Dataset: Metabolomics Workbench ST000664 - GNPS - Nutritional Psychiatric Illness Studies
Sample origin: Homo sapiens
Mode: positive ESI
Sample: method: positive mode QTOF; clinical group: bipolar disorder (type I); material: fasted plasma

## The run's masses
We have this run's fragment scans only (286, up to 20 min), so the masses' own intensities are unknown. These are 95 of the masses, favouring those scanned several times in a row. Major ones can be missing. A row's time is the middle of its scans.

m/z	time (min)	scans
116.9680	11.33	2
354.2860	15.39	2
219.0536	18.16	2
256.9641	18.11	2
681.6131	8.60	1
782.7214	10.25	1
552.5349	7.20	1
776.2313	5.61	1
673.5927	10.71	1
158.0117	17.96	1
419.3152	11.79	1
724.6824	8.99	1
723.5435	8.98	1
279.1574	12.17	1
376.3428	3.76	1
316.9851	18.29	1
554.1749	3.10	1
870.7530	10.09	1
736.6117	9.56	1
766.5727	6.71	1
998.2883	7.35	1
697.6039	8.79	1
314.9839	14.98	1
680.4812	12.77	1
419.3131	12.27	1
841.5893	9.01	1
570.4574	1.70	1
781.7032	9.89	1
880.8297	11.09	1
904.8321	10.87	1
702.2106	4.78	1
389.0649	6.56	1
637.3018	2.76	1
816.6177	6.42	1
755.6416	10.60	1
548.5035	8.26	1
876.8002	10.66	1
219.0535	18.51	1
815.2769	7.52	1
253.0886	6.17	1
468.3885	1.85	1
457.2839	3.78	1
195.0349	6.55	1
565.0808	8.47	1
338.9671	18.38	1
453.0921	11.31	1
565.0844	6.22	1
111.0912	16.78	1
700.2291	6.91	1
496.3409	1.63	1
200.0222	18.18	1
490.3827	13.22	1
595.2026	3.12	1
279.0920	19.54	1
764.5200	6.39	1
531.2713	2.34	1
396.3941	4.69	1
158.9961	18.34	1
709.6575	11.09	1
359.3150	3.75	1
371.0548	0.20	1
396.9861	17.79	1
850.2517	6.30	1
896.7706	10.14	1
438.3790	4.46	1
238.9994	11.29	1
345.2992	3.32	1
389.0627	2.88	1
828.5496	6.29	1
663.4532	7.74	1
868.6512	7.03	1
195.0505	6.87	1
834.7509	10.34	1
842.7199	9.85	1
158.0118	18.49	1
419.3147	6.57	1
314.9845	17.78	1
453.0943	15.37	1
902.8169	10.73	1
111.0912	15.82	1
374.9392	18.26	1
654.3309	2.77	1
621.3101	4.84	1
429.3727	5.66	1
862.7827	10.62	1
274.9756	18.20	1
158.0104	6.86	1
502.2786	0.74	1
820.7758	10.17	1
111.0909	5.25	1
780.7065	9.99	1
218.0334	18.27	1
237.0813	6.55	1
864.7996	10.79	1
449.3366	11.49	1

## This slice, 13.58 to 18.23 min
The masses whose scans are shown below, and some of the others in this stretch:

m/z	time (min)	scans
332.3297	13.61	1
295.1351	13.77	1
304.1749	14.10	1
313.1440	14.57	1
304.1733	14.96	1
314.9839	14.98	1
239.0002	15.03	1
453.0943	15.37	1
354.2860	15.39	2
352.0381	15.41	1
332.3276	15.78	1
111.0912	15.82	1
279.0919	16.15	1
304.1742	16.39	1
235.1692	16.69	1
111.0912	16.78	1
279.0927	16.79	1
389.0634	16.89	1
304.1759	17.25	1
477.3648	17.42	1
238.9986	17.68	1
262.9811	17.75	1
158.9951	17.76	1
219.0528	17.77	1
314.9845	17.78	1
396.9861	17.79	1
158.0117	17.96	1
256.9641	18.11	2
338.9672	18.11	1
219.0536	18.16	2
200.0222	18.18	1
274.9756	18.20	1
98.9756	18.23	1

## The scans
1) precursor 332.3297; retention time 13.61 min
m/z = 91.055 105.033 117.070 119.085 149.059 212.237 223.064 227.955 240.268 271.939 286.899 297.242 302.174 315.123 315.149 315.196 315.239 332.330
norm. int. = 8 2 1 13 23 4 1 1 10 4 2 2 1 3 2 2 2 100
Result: Best ion formula, uncertain: C23H42N+.
Annotated peaks:
- m/z 332.330 C23H42N+ (precursor)
- m/z 240.268 C16H34N+
- m/z 212.237 C14H30N+
- m/z 119.085 C9H11+
- m/z 117.070 C9H9+
- m/z 91.055 C7H7+

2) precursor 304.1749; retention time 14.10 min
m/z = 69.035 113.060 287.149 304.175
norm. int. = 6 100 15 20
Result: Likely C=C(C)C(=O)OCCOCCOCCOC(=O)C(=C)C (C14H22O6, [M+NH4]+). Likely class: Carboxylic acids and derivatives.
Annotated peaks:
- m/z 304.175 C14H26NO6+ (precursor)
- m/z 287.149 C14H23O6+
- m/z 113.060 C6H9O2+ from *CCOC(=O)C(=C)C
Candidates for C14H22O6 [M+NH4]+, with the chance of each:
- C=C(C)C(=O)OCCOCCOCCOC(=O)C(=C)C, p=79%
- not listed, p=21%

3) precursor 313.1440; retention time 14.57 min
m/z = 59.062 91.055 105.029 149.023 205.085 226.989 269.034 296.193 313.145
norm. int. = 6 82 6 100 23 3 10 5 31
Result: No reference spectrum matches. Formula candidates: C19H21O4+, score 0.31. Small ions: 91.055 C7H7+. Commonly read as 91.055 (benzyl or tropylium), though other structures fit.

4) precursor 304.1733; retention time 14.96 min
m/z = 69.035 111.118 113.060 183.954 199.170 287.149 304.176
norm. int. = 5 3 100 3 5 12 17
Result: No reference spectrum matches. Formula candidates: C14H26NO6+, score 0.51. The first would be C14H22O6 as [M+NH4]+. Under C14H26NO6+: fragments: 287.149 C14H23O6+, 113.060 C6H9O2+.

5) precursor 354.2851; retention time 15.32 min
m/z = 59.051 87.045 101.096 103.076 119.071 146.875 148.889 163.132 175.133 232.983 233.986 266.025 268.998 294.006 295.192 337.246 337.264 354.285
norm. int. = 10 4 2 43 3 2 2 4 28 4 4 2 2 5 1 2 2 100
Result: [M+NH4]+ of C17H36O6; a weak lead is CCCCOCCOCCOCOCCOCCOCCCC or something close to it. Likely class: Organooxygen compounds.
Annotated peaks:
- m/z 354.285 C17H40NO6+ (precursor)
- m/z 175.133 C9H19O3+
- m/z 163.132 C8H19O3+
- m/z 119.071 C5H11O3+
- m/z 103.076 C5H11O2+
- m/z 101.096 C6H13O+
- m/z 87.045 C4H7O2+
Candidates for C17H36O6 [M+NH4]+, with the chance of each:
- CCCCOCCOCCOCOCCOCCOCCCC, p=36%
- not listed, p=64%

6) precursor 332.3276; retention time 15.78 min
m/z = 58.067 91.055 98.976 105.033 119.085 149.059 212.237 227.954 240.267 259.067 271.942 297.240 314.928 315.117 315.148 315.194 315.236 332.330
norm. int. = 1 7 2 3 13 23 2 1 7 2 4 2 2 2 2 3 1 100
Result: Best ion formula, uncertain: C23H42N+.

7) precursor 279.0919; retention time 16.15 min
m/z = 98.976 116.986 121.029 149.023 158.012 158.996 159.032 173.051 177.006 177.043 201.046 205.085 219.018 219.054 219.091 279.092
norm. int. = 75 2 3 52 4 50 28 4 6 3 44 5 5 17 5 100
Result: The ion is C18H16OP+. Some main peaks are unassigned, so the spectrum may be mixed.

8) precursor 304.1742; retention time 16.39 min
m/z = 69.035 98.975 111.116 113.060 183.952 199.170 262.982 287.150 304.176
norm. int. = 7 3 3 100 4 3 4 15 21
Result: Likely C=C(C)C(=O)OCCOCCOCCOC(=O)C(=C)C (C14H22O6, [M+NH4]+).
Annotated peaks:
- m/z 304.176 C14H26NO6+ (precursor)
- m/z 287.150 C14H23O6+
- m/z 113.060 C6H9O2+ from *CCOC(=O)C(=C)C
Candidates for C14H22O6 [M+NH4]+, with the chance of each:
- C=C(C)C(=O)OCCOCCOCCOC(=O)C(=C)C, p=79%
- not listed, p=21%

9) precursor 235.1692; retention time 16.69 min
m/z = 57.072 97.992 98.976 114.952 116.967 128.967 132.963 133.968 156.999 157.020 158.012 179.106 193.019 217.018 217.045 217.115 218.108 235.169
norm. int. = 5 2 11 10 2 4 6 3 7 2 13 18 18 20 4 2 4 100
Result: Likely formula C15H22O2 ([M+H]+, ion C15H23O2+).

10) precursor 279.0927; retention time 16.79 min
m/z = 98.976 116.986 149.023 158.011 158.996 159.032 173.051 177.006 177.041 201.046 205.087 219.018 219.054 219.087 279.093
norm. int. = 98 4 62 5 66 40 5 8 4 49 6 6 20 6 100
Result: The ion is C18H16OP+. Some main peaks are unassigned, so the spectrum may be mixed.

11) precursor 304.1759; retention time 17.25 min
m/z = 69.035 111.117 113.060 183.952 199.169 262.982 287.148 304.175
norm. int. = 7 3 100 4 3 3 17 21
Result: Likely C=C(C)C(=O)OCCOCCOCCOC(=O)C(=C)C (C14H22O6, [M+NH4]+).
Annotated peaks:
- m/z 304.175 C14H26NO6+ (precursor)
- m/z 287.148 C14H23O6+
- m/z 113.060 C6H9O2+ from *CCOC(=O)C(=C)C
Candidates for C14H22O6 [M+NH4]+, with the chance of each:
- C=C(C)C(=O)OCCOCCOCCOC(=O)C(=C)C, p=79%
- not listed, p=21%

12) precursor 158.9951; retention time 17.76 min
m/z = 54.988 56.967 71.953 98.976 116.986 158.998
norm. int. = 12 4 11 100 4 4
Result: Reads as inorganic or metal-containing ion.

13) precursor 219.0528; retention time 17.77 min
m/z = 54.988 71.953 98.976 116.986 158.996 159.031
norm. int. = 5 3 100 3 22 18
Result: Reads as metal adduct ion.

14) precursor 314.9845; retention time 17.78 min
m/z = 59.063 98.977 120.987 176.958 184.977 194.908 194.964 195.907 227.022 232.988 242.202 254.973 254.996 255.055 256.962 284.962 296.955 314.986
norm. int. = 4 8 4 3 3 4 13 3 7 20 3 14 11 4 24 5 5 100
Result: Reads as inorganic or metal-containing ion. A better scan would help confirm this.

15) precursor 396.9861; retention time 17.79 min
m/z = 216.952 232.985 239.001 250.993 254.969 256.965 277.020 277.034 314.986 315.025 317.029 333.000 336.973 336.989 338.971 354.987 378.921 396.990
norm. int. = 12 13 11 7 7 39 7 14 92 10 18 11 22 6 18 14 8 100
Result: Reads as inorganic or metal-containing ion. A better scan would help confirm this.

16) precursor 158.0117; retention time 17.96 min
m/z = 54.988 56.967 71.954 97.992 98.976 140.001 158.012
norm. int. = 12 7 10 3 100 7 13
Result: Reads as inorganic or metal-containing ion.

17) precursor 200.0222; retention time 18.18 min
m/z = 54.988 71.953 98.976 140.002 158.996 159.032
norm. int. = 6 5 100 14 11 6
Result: Probably not a sample metabolite as such: calcium adduct ion, CaC6H10NO4+.

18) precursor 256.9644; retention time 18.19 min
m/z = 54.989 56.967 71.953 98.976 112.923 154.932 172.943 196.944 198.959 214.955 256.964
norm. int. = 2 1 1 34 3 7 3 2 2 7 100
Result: Reads as inorganic or metal-containing ion.

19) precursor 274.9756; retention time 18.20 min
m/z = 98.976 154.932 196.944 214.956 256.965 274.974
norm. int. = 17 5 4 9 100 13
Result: Reads as inorganic or metal-containing ion.

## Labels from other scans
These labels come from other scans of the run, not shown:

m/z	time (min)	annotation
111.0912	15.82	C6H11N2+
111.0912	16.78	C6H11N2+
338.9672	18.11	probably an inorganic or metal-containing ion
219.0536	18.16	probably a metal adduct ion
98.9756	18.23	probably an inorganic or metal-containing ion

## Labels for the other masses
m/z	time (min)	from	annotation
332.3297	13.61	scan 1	tentatively C23H42N+
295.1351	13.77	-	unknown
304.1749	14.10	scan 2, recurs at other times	likely C=C(C)C(=O)OCCOCCOCCOC(=O)C(=C)C, C14H22O6 [M+NH4]+, usually a lab contaminant (perhaps background, or a peak's tail)
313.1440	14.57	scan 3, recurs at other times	unknown (perhaps background, or a peak's tail)
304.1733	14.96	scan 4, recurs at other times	unknown (perhaps background, or a peak's tail)
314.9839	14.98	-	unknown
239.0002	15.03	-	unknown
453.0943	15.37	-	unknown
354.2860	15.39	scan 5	tentatively CCCCOCCOCCOCOCCOCCOCCCC or an isomer, C17H36O6 [M+NH4]+, usually a lab contaminant
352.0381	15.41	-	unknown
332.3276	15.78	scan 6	tentatively C23H42N+
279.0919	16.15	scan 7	probably C18H16OP+ (the spectrum may be mixed)
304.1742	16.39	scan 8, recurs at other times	likely C=C(C)C(=O)OCCOCCOCCOC(=O)C(=C)C, C14H22O6 [M+NH4]+, usually a lab contaminant (perhaps background, or a peak's tail)
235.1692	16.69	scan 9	probably C15H22O2 [M+H]+
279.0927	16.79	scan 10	probably C18H16OP+ (the spectrum may be mixed)
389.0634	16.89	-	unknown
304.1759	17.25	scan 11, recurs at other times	likely C=C(C)C(=O)OCCOCCOCCOC(=O)C(=C)C, C14H22O6 [M+NH4]+, usually a lab contaminant (perhaps background, or a peak's tail)
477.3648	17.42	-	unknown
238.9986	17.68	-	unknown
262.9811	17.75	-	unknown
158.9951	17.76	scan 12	probably an inorganic or metal-containing ion
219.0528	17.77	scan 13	probably a metal adduct ion
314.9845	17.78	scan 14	probably an inorganic or metal-containing ion
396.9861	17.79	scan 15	probably an inorganic or metal-containing ion
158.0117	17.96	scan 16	probably an inorganic or metal-containing ion
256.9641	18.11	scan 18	probably an inorganic or metal-containing ion
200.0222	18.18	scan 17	probably a calcium adduct ion
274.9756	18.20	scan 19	probably an inorganic or metal-containing ion